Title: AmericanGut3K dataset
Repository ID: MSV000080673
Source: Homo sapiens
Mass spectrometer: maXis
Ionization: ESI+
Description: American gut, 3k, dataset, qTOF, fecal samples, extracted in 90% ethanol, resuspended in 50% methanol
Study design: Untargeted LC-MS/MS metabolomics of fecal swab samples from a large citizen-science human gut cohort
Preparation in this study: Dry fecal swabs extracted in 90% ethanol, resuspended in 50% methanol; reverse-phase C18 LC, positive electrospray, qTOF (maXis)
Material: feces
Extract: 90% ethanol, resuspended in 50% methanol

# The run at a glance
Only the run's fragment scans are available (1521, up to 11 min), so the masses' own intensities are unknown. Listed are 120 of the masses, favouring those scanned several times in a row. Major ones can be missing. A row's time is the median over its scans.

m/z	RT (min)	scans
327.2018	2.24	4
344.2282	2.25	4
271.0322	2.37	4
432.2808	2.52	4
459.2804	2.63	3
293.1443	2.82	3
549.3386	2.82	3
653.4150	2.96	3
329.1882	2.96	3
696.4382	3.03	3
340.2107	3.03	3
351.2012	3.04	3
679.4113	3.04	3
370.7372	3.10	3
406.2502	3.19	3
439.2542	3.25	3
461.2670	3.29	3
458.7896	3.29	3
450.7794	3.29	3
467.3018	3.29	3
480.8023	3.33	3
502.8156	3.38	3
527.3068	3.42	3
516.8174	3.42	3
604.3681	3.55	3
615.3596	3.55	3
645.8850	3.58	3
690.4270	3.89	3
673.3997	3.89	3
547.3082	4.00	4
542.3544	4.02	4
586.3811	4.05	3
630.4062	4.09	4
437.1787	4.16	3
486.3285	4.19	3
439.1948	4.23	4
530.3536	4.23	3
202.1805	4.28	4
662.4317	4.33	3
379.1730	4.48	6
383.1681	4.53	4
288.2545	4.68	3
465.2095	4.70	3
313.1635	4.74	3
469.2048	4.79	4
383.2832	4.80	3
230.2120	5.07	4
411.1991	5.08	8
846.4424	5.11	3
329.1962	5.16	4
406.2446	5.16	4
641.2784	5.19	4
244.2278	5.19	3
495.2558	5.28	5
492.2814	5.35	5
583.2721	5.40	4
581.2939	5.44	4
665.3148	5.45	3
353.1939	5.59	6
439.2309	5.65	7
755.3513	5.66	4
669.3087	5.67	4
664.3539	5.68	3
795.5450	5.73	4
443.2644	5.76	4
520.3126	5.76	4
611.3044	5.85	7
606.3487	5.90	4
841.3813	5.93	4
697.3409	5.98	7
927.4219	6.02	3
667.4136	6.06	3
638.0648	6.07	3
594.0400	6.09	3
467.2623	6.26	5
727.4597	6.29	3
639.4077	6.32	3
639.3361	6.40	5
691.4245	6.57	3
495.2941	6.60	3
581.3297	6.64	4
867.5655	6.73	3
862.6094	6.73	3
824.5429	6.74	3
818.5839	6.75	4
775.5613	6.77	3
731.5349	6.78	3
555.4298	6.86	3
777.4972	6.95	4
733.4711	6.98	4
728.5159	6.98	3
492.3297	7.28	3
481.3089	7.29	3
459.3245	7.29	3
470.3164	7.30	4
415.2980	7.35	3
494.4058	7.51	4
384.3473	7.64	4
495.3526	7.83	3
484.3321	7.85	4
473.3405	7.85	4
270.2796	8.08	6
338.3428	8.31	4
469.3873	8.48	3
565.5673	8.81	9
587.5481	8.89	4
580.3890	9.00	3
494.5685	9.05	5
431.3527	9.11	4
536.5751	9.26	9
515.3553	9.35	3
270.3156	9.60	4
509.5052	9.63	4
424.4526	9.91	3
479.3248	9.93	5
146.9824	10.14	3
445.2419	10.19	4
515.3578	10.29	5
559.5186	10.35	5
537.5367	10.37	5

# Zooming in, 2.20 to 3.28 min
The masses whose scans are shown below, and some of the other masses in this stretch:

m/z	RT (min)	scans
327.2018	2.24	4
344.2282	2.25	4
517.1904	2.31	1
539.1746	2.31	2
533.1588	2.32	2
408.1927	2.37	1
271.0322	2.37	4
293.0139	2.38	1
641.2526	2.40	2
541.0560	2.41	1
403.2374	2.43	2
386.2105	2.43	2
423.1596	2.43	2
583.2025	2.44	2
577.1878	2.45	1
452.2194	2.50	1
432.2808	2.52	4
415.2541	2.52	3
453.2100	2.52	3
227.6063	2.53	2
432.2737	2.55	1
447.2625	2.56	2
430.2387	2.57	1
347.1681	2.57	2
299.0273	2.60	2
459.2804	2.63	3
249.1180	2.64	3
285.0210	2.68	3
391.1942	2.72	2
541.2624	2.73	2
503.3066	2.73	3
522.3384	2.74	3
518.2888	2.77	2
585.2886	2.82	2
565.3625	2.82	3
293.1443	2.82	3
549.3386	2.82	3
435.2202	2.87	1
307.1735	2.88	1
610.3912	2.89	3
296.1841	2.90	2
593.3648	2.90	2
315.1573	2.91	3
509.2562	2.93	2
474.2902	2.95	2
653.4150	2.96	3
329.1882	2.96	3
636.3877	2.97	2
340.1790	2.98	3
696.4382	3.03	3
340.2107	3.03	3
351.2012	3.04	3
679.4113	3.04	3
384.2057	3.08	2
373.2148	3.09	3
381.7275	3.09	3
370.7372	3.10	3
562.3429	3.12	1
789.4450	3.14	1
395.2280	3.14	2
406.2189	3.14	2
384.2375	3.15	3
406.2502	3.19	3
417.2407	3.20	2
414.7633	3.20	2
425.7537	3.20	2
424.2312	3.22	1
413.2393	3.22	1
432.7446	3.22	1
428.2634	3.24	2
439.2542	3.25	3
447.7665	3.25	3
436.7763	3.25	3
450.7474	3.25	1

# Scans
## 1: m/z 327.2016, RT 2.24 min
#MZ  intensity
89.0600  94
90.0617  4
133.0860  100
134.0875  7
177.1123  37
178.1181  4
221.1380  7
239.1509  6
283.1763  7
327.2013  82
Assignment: The ion is C14H31O8+. Confidence 1.00. Class: Organooxygen compounds.
Peaks: 327.2013 = precursor; 283.1763 = C12H27O7+ loss of C2H4O; 221.1380 = C10H21O5+ loss of C4H10O3; 177.1123 = C8H17O4+ loss of C6H14O4; 89.0600 = C4H9O2+

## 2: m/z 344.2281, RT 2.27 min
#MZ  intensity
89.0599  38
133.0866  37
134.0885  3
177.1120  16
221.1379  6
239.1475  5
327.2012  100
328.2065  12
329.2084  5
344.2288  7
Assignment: heptaethylene glycol, OCCOCCOCCOCCOCCOCCOCCO; C14H30O8, [M+NH4]+. No standard was run. Confidence 0.97.
Chance of each structure for C14H30O8 [M+NH4]+: heptaethylene glycol, OCCOCCOCCOCCOCCOCCOCCO 0.97; none of these 0.03
Peaks: 344.2288 = precursor; 327.2012 = C14H31O8+ loss of NH3; 239.1475 = C10H23O6+ (*OCCOCCOCCOCCOCCO); 177.1120 = C8H17O4+ (*CCOCCOCCOCCO); 89.0599 = C4H9O2+ (*CCOCCO)

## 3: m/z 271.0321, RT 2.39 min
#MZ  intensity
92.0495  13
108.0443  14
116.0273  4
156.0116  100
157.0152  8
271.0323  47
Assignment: C9H10N4O2S2, seen as [M+H]+. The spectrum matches sulfamethizole, Cc1nnc(NS(=O)(=O)c2ccc(N)cc2)s1 (MSI level 2).
Peaks: 271.0323 = precursor; 156.0116 = C6H6NO2S+ (*S(=O)(=O)c1ccc(N)cc1); 116.0273 = C3H6N3S+ loss of C6H5NO2S; 108.0443 = C6H6NO+ loss of C3H5N3OS2; 92.0495 = C6H6N+ (*c1ccc(N)cc1)

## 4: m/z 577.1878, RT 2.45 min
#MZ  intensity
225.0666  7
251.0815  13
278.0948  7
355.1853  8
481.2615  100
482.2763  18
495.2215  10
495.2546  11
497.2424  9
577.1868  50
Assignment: No confident match or formula.

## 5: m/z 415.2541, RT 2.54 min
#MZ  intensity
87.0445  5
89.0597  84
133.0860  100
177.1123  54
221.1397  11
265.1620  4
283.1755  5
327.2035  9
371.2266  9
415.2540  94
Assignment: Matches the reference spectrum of Nonaethylene glycol. Formula C18H38O10, ion [M+H]+, structure OCCOCCOCCOCCOCCOCCOCCOCCOCCO.
Peaks: 415.2540 = precursor; 371.2266 = C16H35O9+ loss of C2H4O; 283.1755 = C12H27O7+ (*OCCOCCOCCOCCOCCOCCO); 177.1123 = C8H17O4+ (*CCOCCOCCOCCO); 89.0597 = C4H9O2+ (*CCOCCO); 87.0445 = C4H7O2+

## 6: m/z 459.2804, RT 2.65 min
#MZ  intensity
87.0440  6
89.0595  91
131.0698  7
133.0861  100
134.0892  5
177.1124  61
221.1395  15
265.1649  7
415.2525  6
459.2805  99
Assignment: decaethylene glycol, C20H42O11, [M+H]+, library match (level 2). SMILES OCCOCCOCCOCCOCCOCCOCCOCCOCCOCCO. (Organic oxygen compounds / Organooxygen compounds).
Peaks: 459.2805 = precursor; 415.2525 = C18H39O10+ loss of C2H4O; 265.1649 = C12H25O6+ (*CCOCCOCCOCCOCCOCCO); 177.1124 = C8H17O4+ (*CCOCCOCCOCCO); 131.0698 = C6H11O3+; 89.0595 = C4H9O2+ (*CCOCCO); 87.0440 = C4H7O2+

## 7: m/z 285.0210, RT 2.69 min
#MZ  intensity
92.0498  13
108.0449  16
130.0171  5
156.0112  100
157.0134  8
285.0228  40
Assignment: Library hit: Sulfachloropyridazine; C10H9ClN4O2S; [M+H]+; c1(S(=O)(=O)Nc2ccc(Cl)nn2)ccc(N)cc1. The isomer Sulfaclozine (Nc1ccc(S(=O)(=O)Nc2cncc(Cl)n2)cc1) fits about as well. Belongs to Benzenoids / Benzene and substituted derivatives.
Peaks: 285.0228 = precursor; 156.0112 = C6H6NO2S+ loss of C4H4ClN3; 130.0171 = C4H5ClN3+ loss of C6H5NO2S; 108.0449 = C6H6NO+ loss of C4H4ClN3OS; 92.0498 = C6H6N+ loss of C4H4ClN3O2S

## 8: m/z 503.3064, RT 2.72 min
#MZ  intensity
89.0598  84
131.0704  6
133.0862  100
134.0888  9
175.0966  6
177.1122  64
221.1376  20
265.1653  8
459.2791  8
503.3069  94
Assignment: Level 2: undecaethylene glycol | C22H46O12 | [M+H]+ | OCCOCCOCCOCCOCCOCCOCCOCCOCCOCCOCCO. Belongs to Organic oxygen compounds > Organooxygen compounds.
Peaks: 503.3069 = precursor; 265.1653 = C12H25O6+ (*CCOCCOCCOCCOCCOCCO); 221.1376 = C10H21O5+ (*CCOCCOCCOCCOCCO); 177.1122 = C8H17O4+ (*CCOCCOCCOCCO); 175.0966 = C8H15O4+; 131.0704 = C6H11O3+; 89.0598 = C4H9O2+ (*CCOCCO)

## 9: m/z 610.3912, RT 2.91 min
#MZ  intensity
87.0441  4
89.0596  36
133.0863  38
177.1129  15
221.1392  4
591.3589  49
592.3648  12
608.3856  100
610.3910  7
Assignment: Fragments with one fitting formula: 89.0596 C4H9O2+.

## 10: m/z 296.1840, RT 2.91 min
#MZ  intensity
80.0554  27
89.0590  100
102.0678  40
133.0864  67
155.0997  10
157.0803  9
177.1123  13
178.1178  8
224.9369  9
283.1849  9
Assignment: Ion formula probably C16H26NO4+. A better scan would help confirm this. Confidence 0.62.

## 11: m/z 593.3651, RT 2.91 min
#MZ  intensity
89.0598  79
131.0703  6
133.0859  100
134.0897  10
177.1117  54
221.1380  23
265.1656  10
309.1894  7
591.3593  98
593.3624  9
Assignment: Fragments with one fitting formula: 131.0703 C6H11O3+, 89.0598 C4H9O2+.

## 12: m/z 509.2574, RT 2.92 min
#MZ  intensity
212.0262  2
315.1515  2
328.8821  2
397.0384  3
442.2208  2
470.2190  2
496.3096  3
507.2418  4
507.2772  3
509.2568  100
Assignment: Ion formula probably C21H42NaO12+. Another ion of the same compound would help confirm this.

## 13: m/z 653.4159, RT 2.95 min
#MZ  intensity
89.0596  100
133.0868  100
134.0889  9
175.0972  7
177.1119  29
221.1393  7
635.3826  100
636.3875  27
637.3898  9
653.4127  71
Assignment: Fragments with one fitting formula: 89.0596 C4H9O2+.

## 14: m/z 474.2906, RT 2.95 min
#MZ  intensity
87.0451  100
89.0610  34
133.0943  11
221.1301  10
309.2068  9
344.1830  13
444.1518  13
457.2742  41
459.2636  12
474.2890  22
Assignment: Ion formula probably C20H44NO11+. Another ion of the same compound would help confirm this.

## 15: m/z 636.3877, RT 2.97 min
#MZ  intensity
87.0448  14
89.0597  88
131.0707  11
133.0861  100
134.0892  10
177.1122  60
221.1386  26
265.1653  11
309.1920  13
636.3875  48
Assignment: Fragments with one fitting formula: 131.0707 C6H11O3+, 89.0597 C4H9O2+, 87.0448 C4H7O2+.

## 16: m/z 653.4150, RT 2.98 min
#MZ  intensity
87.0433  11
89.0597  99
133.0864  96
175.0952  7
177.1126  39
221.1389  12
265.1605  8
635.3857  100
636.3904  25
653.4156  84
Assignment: Fragments with one fitting formula: 89.0597 C4H9O2+, 87.0433 C4H7O2+.

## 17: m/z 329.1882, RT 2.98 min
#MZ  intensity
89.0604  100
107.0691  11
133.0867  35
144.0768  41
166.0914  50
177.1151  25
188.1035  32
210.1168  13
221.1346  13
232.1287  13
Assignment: Fragments with one fitting formula: 107.0691 C4H11O3+, 89.0604 C4H9O2+.

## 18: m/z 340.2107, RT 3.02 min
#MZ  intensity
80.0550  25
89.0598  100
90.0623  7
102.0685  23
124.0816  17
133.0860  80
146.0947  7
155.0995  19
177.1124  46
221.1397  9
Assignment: Tentative formulas, best first: C18H30NO5+, score 0.31. Fragments with one fitting formula: 89.0598 C4H9O2+.

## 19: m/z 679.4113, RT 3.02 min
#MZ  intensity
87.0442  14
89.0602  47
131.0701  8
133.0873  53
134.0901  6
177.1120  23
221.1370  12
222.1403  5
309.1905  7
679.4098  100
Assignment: The ion is C30H63O16+. Confidence 0.98. Class: Organooxygen compounds.
Peaks: 679.4098 = precursor; 309.1905 = C14H29O7+; 221.1370 = C10H21O5+; 177.1120 = C8H17O4+; 131.0701 = C6H11O3+; 89.0602 = C4H9O2+; 87.0442 = C4H7O2+

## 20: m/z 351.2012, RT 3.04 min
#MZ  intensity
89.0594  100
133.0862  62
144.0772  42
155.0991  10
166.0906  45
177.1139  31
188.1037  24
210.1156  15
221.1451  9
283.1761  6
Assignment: Likely formula C16H30O8 ([M+H]+, ion C16H31O8+). A better scan would help confirm this. Confidence 0.72.
Peaks: 283.1761 = C12H27O7+ loss of C4H4O; 89.0594 = C4H9O2+

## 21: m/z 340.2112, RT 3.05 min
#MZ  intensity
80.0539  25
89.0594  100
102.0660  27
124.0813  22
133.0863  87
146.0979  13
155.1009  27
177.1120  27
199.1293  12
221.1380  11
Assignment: Tentative formulas, best first: C18H30NO5+, score 0.26. Fragments with one fitting formula: 89.0594 C4H9O2+.

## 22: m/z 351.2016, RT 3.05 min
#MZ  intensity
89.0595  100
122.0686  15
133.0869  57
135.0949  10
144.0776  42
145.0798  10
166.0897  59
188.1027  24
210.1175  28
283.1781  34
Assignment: Ion formula probably C16H31O8+. A better scan would help confirm this.

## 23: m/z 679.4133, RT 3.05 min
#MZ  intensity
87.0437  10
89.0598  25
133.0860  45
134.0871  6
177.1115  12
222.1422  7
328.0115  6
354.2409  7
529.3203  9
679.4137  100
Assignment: Likely HO-PEG15-OH, OCCOCCOCCOCCOCCOCCOCCOCCOCCOCCOCCOCCOCCOCCOCCO (C30H62O16, [M+H]+). Confidence 0.80.
Chance of each structure for C30H62O16 [M+H]+: HO-PEG15-OH, OCCOCCOCCOCCOCCOCCOCCOCCOCCOCCOCCOCCOCCOCCOCCO 0.80; none of these 0.20
Peaks: 679.4137 = precursor; 529.3203 = C24H49O12+ (*CCOCCOCCOCCOCCOCCOCCOCCOCCOCCOCCOCCO); 354.2409 = C20H34O5+•; 177.1115 = C8H17O4+ (*CCOCCOCCOCCO); 89.0598 = C4H9O2+ (*CCOCCO); 87.0437 = C4H7O2+

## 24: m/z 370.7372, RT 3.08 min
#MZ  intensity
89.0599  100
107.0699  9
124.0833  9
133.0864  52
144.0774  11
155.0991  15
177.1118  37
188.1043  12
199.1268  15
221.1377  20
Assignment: Fragments with one fitting formula: 107.0699 C4H11O3+, 89.0599 C4H9O2+.

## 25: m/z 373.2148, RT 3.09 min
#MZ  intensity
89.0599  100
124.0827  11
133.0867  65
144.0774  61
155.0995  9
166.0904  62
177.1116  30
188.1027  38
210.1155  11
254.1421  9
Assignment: Reads as magnesium adduct ion (MgC11H33N4O8+). Confidence 0.58.

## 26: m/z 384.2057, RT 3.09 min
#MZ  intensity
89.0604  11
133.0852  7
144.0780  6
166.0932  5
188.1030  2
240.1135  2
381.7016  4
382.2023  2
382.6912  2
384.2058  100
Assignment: Fragments with one fitting formula: 89.0604 C4H9O2+.

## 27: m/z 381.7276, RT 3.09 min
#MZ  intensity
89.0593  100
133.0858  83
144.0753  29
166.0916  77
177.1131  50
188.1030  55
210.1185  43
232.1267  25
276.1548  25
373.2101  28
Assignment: Fragments with one fitting formula: 89.0593 C4H9O2+.

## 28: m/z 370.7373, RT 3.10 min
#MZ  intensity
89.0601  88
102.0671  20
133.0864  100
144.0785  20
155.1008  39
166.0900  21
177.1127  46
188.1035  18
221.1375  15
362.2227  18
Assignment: Fragments with one fitting formula: 89.0601 C4H9O2+.

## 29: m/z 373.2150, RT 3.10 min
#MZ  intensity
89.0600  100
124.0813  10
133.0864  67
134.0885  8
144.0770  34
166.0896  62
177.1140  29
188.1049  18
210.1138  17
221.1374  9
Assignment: Reads as magnesium adduct ion (MgC11H33N4O8+). Confidence 0.58.

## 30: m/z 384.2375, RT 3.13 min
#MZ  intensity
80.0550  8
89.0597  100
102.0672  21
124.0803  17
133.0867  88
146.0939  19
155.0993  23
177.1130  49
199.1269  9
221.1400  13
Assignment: Ion formula probably C20H34NO6+. A better scan would help confirm this.

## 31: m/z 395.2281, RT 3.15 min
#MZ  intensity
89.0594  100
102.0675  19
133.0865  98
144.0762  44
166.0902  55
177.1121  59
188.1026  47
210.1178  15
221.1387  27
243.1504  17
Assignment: Ion formula probably C18H35O9+. Another ion of the same compound would help confirm this. Confidence 0.81.
Peaks: 221.1387 = C10H21O5+ loss of C8H14O4; 177.1121 = C8H17O4+; 89.0594 = C4H9O2+

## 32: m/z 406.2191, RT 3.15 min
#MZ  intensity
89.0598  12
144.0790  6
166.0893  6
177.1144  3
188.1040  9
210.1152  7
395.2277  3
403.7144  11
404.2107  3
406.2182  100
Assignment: Reads as magnesium adduct ion (MgC16H35N4O4Cl+). Confidence 0.51.

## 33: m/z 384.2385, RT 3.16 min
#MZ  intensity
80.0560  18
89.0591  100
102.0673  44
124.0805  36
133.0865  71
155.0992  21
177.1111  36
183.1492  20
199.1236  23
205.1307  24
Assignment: Ion formula probably C20H34NO6+. A better scan would help confirm this. Confidence 0.77.
Peaks: 177.1111 = C8H17O4+; 89.0591 = C4H9O2+

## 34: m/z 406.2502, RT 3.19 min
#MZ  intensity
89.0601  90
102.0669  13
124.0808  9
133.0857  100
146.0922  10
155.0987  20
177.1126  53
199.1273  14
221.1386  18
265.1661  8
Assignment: Fragments with one fitting formula: 89.0601 C4H9O2+.

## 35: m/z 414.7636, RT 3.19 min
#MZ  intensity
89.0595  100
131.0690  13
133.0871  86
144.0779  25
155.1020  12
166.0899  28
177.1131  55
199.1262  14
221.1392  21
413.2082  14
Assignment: Fragments with one fitting formula: 89.0595 C4H9O2+.

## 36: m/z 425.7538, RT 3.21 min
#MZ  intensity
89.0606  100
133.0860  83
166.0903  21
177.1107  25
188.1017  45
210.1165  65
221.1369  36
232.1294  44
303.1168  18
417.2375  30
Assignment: No confident match or formula.

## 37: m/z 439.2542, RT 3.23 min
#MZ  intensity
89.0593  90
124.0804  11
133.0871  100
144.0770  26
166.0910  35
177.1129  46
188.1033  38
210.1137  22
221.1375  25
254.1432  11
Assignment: Ion formula probably C20H39O10+. Another ion of the same compound would help confirm this.

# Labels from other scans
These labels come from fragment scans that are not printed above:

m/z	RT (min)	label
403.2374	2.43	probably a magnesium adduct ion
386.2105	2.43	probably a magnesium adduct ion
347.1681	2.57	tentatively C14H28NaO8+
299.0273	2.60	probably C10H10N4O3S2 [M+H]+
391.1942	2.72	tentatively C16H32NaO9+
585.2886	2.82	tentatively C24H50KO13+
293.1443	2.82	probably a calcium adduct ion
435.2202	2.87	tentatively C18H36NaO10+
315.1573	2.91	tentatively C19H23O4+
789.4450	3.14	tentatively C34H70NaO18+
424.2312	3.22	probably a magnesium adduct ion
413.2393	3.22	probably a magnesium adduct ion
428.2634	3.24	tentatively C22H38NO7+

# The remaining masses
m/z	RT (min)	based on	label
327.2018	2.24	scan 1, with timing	probably [M+H]+ of the molecule that gives 344.2282 (heptaethylene glycol), usually a lab contaminant
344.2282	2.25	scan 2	heptaethylene glycol, C14H30O8 [M+NH4]+, usually a lab contaminant
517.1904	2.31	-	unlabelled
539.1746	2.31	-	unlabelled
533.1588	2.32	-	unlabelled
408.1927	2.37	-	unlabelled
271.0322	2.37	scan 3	putatively sulfamethizole, C9H10N4O2S2 [M+H]+, often an added standard
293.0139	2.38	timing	probably [M+Na]+ of the molecule that gives 271.0322 (putatively sulfamethizole), often an added standard
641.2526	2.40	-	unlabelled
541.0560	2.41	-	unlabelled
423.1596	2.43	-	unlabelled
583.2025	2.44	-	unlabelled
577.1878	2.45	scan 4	unlabelled
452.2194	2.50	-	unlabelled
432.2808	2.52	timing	probably [M+NH4]+ of the molecule that gives 415.2541 (putatively Nonaethylene glycol), usually a lab contaminant
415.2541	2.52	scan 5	putatively Nonaethylene glycol, C18H38O10 [M+H]+, usually a lab contaminant
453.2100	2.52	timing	probably [M+K]+ of the molecule that gives 415.2541 (putatively Nonaethylene glycol), usually a lab contaminant
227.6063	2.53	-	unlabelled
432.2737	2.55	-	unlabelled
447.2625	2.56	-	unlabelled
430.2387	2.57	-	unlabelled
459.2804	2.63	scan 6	putatively decaethylene glycol, C20H42O11 [M+H]+, usually a lab contaminant
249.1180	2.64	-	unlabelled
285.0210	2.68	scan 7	putatively Sulfachloropyridazine or an isomer, C10H9ClN4O2S [M+H]+, often an added standard
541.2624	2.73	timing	probably [M+K]+ of the molecule that gives 503.3066 (putatively undecaethylene glycol), usually a lab contaminant
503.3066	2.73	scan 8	putatively undecaethylene glycol, C22H46O12 [M+H]+, usually a lab contaminant
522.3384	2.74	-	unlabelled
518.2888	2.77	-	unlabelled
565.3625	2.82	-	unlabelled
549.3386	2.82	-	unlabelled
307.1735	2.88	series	probably an ethoxylated polymer, one of a series 44.026 Da apart in neutral mass
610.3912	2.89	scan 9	unlabelled
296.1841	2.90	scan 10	tentatively C16H26NO4+
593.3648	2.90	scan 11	unlabelled
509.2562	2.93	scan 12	tentatively C21H42NaO12+
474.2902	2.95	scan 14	tentatively C20H44NO11+
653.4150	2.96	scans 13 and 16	unlabelled
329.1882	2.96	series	probably an ethoxylated polymer, one of a series 44.026 Da apart in neutral mass
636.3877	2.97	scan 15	unlabelled
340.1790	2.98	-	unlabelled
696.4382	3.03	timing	probably [M+NH4]+ of the molecule that gives 679.4113 (likely HO-PEG15-OH), usually a lab contaminant
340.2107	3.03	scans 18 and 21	unlabelled
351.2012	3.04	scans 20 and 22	probably C16H30O8 [M+H]+, in a PEG-type series, so probably a contaminant
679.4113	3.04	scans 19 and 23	likely HO-PEG15-OH, C30H62O16 [M+H]+, usually a lab contaminant
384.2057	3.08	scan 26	unlabelled
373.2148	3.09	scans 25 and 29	probably a magnesium adduct ion, in a PEG-type series, so probably a contaminant
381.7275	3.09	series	probably an ethoxylated polymer, one of a series 44.026 Da apart in neutral mass
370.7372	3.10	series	probably an ethoxylated polymer, one of a series 44.026 Da apart in neutral mass
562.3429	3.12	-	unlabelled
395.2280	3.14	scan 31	tentatively C18H35O9+, in a PEG-type series, so probably a contaminant
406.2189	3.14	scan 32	probably a magnesium adduct ion
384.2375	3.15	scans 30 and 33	tentatively C20H34NO6+
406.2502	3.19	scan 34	unlabelled
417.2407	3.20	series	probably an ethoxylated polymer, one of a series 44.026 Da apart in neutral mass
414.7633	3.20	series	probably an ethoxylated polymer, one of a series 44.026 Da apart in neutral mass
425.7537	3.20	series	probably an ethoxylated polymer, one of a series 44.026 Da apart in neutral mass
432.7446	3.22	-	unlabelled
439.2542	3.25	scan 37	tentatively C20H39O10+, in a PEG-type series, so probably a contaminant
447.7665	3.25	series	probably an ethoxylated polymer, one of a series 44.026 Da apart in neutral mass
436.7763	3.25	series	probably an ethoxylated polymer, one of a series 44.026 Da apart in neutral mass
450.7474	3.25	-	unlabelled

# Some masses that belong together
- At 2.25 min, 2 masses probably come from one molecule, heptaethylene glycol (C14H30O8), usually a lab contaminant: 344.2282 [M+NH4]+ and 327.2018 [M+H]+.
- At 2.37 min, 2 masses probably come from one molecule, putatively sulfamethizole (C9H10N4O2S2), often an added standard: 271.0322 [M+H]+ and 293.0139 [M+Na]+.
- At 2.52 min, 3 masses probably come from one molecule, putatively Nonaethylene glycol (C18H38O10), usually a lab contaminant: 415.2541 [M+H]+, 432.2808 [M+NH4]+ and 453.2100 [M+K]+.
- At 2.73 min, 2 masses probably come from one molecule, putatively undecaethylene glycol (C22H46O12), usually a lab contaminant: 503.3066 [M+H]+ and 541.2624 [M+K]+.
- At 3.04 min, 2 masses probably come from one molecule, likely HO-PEG15-OH (C30H62O16), usually a lab contaminant: 679.4113 [M+H]+ and 696.4382 [M+NH4]+.